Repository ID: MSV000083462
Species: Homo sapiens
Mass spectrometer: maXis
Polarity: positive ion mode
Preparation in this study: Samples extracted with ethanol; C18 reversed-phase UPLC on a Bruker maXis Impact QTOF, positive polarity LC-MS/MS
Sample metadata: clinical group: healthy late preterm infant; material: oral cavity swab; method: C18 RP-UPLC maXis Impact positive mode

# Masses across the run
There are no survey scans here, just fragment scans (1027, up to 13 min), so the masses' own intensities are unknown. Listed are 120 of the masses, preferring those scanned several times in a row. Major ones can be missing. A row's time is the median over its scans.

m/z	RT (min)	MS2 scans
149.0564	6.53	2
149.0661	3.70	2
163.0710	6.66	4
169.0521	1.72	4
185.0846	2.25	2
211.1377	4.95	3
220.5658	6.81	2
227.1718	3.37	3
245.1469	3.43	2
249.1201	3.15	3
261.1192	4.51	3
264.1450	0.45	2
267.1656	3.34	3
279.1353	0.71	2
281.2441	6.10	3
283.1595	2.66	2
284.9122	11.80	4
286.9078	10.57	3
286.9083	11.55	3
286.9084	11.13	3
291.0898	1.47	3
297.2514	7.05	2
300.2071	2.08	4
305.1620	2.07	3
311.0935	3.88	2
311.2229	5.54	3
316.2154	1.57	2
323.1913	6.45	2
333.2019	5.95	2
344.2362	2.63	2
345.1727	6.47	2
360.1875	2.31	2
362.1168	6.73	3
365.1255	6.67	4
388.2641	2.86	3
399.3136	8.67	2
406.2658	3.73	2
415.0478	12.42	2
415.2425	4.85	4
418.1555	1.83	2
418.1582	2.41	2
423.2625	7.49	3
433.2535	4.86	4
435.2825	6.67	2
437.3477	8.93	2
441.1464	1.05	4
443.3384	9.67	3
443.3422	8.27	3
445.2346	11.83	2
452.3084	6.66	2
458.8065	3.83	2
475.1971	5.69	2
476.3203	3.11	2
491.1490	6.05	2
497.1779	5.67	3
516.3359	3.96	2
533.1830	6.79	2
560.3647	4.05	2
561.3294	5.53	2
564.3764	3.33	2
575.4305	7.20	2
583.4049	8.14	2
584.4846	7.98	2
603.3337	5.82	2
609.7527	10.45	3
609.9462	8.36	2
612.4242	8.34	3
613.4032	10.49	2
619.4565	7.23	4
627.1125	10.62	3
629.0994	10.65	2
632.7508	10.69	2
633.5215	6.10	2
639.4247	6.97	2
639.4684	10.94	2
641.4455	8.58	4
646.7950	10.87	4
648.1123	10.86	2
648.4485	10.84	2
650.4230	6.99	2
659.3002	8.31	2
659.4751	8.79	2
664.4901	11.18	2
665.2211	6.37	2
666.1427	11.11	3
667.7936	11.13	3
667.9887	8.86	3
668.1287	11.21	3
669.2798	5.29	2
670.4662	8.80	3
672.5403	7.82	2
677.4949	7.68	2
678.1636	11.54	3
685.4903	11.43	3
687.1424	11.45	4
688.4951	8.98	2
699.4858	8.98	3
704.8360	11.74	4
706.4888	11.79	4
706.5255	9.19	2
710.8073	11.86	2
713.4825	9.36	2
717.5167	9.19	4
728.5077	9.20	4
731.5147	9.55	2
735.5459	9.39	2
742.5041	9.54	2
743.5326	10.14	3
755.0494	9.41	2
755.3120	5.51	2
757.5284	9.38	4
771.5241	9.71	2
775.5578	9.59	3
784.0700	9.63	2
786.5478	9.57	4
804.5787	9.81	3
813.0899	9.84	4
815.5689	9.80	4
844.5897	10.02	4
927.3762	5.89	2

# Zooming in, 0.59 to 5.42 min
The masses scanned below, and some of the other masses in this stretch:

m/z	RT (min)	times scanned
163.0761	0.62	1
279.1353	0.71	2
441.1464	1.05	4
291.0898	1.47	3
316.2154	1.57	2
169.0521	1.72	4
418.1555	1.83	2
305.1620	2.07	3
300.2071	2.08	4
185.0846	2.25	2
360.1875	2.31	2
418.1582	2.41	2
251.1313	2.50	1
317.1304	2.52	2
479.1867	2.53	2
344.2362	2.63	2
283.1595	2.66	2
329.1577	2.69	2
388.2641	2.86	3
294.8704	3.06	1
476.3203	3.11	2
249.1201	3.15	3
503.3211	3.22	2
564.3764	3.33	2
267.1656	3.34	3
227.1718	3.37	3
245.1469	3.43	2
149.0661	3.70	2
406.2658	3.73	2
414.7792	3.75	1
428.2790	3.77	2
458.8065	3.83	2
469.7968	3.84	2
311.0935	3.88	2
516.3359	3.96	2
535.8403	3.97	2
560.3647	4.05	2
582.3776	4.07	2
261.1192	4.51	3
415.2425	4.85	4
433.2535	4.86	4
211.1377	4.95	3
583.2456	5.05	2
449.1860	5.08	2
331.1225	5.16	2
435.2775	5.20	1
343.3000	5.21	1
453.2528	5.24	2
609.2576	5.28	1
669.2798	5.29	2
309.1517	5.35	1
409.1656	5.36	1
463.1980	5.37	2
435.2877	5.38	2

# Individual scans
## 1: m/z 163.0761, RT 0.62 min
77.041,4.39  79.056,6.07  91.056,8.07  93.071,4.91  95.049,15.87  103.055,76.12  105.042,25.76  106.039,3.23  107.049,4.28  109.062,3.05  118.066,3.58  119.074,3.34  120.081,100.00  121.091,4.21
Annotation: Neutral losses: C2H4O2 to 103.055. Low-mass fragments fit 79.056 C6H7+.

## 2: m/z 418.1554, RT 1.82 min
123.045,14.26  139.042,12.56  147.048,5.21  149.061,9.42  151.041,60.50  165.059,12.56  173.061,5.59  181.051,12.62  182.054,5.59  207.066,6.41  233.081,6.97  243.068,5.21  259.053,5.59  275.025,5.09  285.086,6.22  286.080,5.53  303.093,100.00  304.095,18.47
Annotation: Ion C21H24NO8+, likely [M+H]+ of C21H23NO8; structure open. Likely class: Flavonoids. This scan alone may not settle the call.
Candidates for C21H23NO8 [M+H]+, with the chance of each: O=C(O)C1CCCN1Cc1c(O)cc(O)c2c1OC(c1ccc(O)c(O)c1)C(O)C2 (in silico): 15%; not listed: 85%
Peak assignments: m/z 123.045 C7H7O2+; m/z 149.061 C9H9O2+; m/z 173.061 C11H9O2+; m/z 181.051 C9H9O4+; m/z 207.066 C11H11O4+; m/z 233.081 C13H13O4+; m/z 243.068 C14H11O4+

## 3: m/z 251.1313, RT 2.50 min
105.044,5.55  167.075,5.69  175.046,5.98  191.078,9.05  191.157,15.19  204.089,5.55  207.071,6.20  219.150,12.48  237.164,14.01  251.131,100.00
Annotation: Ion formula probably C14H19O4+. Possibly formed in the source.

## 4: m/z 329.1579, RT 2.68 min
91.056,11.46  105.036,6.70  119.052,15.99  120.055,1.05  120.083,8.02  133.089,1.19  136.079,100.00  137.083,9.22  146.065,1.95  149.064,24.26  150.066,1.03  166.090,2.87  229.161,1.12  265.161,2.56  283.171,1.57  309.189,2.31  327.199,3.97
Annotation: Ion formula probably C15H25N2O4S+.
Peak assignments: m/z 105.036 C4H9OS+; m/z 119.052 C5H11OS+; m/z 120.083 C5H14NS+; m/z 136.079 C5H14NOS+; m/z 149.064 C6H13O2S+

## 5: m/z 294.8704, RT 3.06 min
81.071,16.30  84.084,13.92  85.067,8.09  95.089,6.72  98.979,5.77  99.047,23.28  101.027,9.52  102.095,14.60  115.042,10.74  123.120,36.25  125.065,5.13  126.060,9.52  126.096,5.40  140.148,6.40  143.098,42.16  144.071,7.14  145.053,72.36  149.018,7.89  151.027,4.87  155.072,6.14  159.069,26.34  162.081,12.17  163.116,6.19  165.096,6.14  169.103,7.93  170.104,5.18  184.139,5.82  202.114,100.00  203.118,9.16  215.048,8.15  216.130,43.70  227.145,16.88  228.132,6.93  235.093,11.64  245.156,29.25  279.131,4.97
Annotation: Low-mass fragments fit 85.067 C5H9O+, 81.071 C6H9+.

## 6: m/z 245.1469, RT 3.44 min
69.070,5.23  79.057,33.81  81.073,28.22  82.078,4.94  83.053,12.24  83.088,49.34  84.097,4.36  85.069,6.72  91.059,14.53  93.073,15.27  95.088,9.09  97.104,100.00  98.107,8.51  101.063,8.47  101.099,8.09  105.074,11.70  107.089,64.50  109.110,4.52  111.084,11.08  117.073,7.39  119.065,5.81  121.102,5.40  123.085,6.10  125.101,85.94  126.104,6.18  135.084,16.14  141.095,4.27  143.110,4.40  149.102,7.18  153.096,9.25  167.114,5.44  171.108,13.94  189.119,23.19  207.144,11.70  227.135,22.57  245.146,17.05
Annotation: Neutral losses: H2O to 227.135.

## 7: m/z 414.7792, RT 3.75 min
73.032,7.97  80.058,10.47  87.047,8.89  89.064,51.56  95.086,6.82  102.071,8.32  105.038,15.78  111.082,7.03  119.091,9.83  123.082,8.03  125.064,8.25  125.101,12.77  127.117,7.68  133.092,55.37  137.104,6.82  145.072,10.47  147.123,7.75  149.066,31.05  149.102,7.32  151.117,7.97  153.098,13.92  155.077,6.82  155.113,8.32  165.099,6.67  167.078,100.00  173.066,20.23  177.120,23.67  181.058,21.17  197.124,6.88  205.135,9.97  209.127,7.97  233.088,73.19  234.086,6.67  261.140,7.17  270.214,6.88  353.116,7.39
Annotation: Low-mass fragments fit 111.082 C7H11O+, 95.086 C7H11+.

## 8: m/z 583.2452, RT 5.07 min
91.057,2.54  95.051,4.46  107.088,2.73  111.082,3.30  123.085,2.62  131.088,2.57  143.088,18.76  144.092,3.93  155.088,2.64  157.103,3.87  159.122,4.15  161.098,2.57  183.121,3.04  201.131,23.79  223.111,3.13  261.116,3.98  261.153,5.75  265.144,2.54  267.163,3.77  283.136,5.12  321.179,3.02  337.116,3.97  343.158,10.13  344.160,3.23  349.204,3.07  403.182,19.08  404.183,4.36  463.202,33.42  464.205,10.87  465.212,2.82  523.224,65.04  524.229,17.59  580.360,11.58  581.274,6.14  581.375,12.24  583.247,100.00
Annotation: Tentative formulas, best first: C26H39N4O9S+ 0.23. Neutral losses: C2H4O2 to 523.224, C6H12O6 to 403.182. Low-mass fragments fit 111.082 C7H11O+.

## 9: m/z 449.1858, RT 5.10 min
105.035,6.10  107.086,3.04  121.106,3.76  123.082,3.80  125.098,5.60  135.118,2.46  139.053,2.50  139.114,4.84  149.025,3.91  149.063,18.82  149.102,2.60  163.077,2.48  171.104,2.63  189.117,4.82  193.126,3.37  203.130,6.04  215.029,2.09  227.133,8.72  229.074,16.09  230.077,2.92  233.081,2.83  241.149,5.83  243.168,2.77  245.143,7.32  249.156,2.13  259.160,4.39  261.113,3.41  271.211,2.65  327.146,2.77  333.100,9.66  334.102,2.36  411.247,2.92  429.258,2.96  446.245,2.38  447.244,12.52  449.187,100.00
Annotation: Low-mass fragments fit 135.118 C10H15+, 123.082 C8H11O+.

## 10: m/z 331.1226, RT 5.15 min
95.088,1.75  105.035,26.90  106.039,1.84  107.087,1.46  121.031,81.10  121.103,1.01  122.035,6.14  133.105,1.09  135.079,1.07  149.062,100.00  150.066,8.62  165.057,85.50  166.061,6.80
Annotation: Tentative formulas, best first: C16H19N4O2S+ 0.49.

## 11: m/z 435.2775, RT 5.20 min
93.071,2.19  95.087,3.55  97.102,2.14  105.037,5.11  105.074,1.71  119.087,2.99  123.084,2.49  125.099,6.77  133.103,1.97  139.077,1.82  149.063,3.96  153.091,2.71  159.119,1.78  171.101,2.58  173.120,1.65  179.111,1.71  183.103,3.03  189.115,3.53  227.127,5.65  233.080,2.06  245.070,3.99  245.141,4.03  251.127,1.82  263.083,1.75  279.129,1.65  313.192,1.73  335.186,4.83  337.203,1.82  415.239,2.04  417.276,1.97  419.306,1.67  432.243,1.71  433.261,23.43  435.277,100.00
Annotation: Ion formula probably C25H39O6+. This ion alone may not settle the call.

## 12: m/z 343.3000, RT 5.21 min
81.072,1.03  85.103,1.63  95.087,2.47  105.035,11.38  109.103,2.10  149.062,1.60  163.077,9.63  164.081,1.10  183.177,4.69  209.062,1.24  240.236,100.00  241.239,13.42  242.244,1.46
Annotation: Composition C19H39N2O3+; not identified further. Much of the strong signal is not assigned to this ion.

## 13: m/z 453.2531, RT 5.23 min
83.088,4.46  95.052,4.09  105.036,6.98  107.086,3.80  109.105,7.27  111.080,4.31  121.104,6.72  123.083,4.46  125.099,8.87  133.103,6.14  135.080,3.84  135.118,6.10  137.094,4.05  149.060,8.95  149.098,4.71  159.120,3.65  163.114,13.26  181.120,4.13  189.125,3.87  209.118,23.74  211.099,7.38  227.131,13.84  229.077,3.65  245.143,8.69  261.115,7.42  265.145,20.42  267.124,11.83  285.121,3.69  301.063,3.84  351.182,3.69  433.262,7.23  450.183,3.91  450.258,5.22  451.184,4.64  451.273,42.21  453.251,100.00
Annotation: Low-mass fragments fit 135.118 C10H15+, 107.086 C8H11+, 83.088 C6H11+.

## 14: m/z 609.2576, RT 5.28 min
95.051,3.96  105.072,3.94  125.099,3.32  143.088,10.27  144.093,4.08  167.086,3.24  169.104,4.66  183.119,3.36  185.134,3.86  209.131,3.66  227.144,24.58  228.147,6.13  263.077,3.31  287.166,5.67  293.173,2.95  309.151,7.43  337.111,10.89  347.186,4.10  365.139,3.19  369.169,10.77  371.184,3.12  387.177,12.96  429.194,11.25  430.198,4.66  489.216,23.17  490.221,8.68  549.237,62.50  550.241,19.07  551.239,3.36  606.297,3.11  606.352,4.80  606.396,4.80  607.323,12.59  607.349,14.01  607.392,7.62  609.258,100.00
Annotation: Ion C28H42NaO13+, likely [M+Na]+ of C28H42O13; structure open. This scan alone may not settle the call.
Peak assignments: m/z 95.051 C6H7O+; m/z 105.072 C8H9+; m/z 167.086 C13H11+; m/z 183.119 C14H15+; m/z 185.134 C14H17+; m/z 227.144 C16H19O+; m/z 287.166 C18H23O3+; m/z 309.151 C20H21O3+; m/z 365.139 C13H26NaO10+; m/z 369.169 C20H26NaO5+; m/z 609.258 C28H42NaO13+ (precursor)

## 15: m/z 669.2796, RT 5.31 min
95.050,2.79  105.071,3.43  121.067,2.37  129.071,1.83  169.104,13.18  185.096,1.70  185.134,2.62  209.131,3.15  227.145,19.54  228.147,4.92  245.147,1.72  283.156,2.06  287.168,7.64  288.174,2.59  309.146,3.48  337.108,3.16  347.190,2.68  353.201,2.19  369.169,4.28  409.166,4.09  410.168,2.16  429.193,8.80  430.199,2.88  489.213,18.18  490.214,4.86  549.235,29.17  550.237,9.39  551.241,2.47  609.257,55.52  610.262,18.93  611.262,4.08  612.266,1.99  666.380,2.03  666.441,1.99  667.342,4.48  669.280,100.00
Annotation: Ion formula probably C30H46NaO15+.
Peak assignments: m/z 95.050 C6H7O+; m/z 105.071 C8H9+; m/z 185.134 C14H17+; m/z 227.145 C16H19O+; m/z 287.168 C18H23O3+; m/z 347.190 C20H27O5+; m/z 369.169 C20H26NaO5+; m/z 409.166 C15H30NaO11+; m/z 489.213 C24H34NaO9+; m/z 669.280 C30H46NaO15+ (precursor)

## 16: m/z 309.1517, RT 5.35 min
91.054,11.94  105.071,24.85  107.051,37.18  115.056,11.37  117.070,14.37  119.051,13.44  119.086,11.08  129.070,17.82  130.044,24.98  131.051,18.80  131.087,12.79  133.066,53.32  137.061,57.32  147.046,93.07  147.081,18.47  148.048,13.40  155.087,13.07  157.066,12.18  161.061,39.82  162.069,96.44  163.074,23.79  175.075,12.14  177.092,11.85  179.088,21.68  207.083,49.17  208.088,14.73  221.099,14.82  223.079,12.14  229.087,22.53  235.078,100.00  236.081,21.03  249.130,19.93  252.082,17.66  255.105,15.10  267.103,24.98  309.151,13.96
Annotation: Ion formula probably C20H21O3+.
Peak assignments: m/z 91.054 C7H7+; m/z 105.071 C8H9+; m/z 107.051 C7H7O+; m/z 115.056 C9H7+; m/z 117.070 C9H9+; m/z 119.051 C8H7O+; m/z 119.086 C9H11+; m/z 129.070 C10H9+; m/z 131.051 C9H7O+; m/z 131.087 C10H11+; m/z 133.066 C9H9O+; m/z 137.061 C8H9O2+; m/z 147.046 C9H7O2+; m/z 147.081 C10H11O+; m/z 155.087 C12H11+; m/z 157.066 C11H9O+; m/z 161.061 C10H9O2+; m/z 175.075 C11H11O2+; m/z 177.092 C11H13O2+; m/z 179.088 C14H11+; m/z 207.083 C15H11O+; m/z 221.099 C16H13O+; m/z 229.087 C14H13O3+; m/z 235.078 C16H11O2+; m/z 249.130 C18H17O+; m/z 255.105 C16H15O3+; m/z 267.103 C17H15O3+; m/z 309.151 C20H21O3+ (precursor)

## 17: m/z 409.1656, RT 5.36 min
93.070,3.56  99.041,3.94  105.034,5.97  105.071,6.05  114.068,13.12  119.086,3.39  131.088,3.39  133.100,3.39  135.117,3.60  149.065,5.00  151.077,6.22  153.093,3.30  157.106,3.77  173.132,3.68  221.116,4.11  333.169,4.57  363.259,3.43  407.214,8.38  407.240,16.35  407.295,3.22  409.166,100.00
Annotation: Ion formula probably C22H26NaO6+. This scan alone may not settle the call.
Peak assignments: m/z 93.070 C7H9+; m/z 99.041 C3H8NaO2+; m/z 105.034 C7H5O+; m/z 105.071 C8H9+; m/z 119.086 C9H11+; m/z 135.117 C10H15+; m/z 151.077 C9H11O2+; m/z 153.093 C9H13O2+; m/z 409.166 C22H26NaO6+ (precursor)

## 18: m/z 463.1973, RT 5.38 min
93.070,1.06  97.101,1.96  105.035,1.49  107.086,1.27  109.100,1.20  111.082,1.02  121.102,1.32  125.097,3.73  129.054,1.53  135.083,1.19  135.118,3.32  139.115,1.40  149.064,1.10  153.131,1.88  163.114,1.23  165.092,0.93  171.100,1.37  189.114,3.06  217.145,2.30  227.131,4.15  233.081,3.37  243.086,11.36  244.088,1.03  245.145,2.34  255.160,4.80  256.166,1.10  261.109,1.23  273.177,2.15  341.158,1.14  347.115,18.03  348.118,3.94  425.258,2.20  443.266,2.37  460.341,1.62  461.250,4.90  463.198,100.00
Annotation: Ion formula probably C22H32NaO9+. This scan alone may not settle the call.
Peak assignments: m/z 93.070 C7H9+; m/z 97.101 C7H13+; m/z 105.035 C7H5O+; m/z 107.086 C8H11+; m/z 111.082 C7H11O+; m/z 121.102 C9H13+; m/z 125.097 C8H13O+; m/z 135.118 C10H15+; m/z 163.114 C11H15O+; m/z 165.092 C10H13O2+; m/z 189.114 C9H17O4+; m/z 217.145 C11H21O4+; m/z 255.160 C14H23O4+; m/z 261.109 C13H18NaO4+; m/z 347.115 C16H20NaO7+; m/z 463.198 C22H32NaO9+ (precursor)

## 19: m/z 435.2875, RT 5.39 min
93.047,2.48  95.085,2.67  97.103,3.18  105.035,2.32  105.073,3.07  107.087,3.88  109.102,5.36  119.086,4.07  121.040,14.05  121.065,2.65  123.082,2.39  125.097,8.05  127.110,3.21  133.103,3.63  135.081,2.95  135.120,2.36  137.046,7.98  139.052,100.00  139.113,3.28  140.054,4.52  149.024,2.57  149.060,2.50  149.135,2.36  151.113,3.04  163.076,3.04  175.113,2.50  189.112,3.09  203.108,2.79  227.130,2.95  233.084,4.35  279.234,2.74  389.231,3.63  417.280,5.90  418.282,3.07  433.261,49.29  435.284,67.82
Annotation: Ion formula probably C24H39N2O5+.
Peak assignments: m/z 109.102 C8H13+; m/z 119.086 C9H11+; m/z 121.040 C6H5N2O+; m/z 125.097 C8H13O+; m/z 137.046 C4H9O5+; m/z 139.052 C6H7N2O2+; m/z 417.280 C24H37N2O4+; m/z 435.284 C24H39N2O5+ (precursor)

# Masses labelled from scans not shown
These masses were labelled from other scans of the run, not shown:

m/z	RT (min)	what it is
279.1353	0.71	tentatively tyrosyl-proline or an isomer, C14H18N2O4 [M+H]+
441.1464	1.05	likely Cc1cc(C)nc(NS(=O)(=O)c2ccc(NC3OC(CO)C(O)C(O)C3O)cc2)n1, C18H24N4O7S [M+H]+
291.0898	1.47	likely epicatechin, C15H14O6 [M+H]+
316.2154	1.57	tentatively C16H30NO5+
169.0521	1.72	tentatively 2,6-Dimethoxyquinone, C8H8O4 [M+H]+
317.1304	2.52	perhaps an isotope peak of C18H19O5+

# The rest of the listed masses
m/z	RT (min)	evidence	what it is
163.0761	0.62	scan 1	no label
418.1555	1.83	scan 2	probably C21H23NO8 [M+H]+
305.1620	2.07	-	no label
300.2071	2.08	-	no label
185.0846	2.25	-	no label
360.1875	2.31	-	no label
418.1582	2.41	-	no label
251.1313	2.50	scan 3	tentatively C14H19O4+
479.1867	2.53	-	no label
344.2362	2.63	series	probably an ethoxylated polymer, one of a series with steps of C2H4O
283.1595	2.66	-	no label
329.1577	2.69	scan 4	tentatively C15H25N2O4S+
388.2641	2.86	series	probably an ethoxylated polymer, one of a series with steps of C2H4O
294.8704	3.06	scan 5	no label
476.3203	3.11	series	probably an ethoxylated polymer, one of a series with steps of C2H4O
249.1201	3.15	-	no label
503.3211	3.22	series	probably an ethoxylated polymer, one of a series with steps of C2H4O
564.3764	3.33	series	probably an ethoxylated polymer, one of a series with steps of C2H4O
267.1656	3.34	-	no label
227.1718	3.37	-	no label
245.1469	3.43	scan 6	no label
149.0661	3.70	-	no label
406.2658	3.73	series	probably an ethoxylated polymer, one of a series with steps of C2H4O
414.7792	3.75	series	probably an ethoxylated polymer, one of a series with steps of C2H4O
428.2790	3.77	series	probably an ethoxylated polymer, one of a series with steps of C2H4O
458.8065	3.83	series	probably an ethoxylated polymer, one of a series with steps of C2H4O
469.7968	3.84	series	probably an ethoxylated polymer, one of a series with steps of C2H4O
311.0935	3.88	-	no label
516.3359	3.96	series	probably an ethoxylated polymer, one of a series with steps of C2H4O
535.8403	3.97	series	probably an ethoxylated polymer, one of a series with steps of C2H4O
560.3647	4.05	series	probably an ethoxylated polymer, one of a series with steps of C2H4O
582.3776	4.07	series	probably an ethoxylated polymer, one of a series with steps of C2H4O
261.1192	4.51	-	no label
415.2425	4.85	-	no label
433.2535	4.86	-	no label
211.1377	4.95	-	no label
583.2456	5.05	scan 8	no label
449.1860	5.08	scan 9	no label
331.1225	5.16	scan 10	no label
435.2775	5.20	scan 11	tentatively C25H39O6+
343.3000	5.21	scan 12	probably C19H39N2O3+ (the spectrum may be mixed)
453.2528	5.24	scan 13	no label
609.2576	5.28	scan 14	probably C28H42O13 [M+Na]+
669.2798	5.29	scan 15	tentatively C30H46NaO15+
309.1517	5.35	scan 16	tentatively C20H21O3+
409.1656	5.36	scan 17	tentatively C22H26NaO6+
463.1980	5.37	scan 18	tentatively C22H32NaO9+
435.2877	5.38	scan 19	tentatively C24H39N2O5+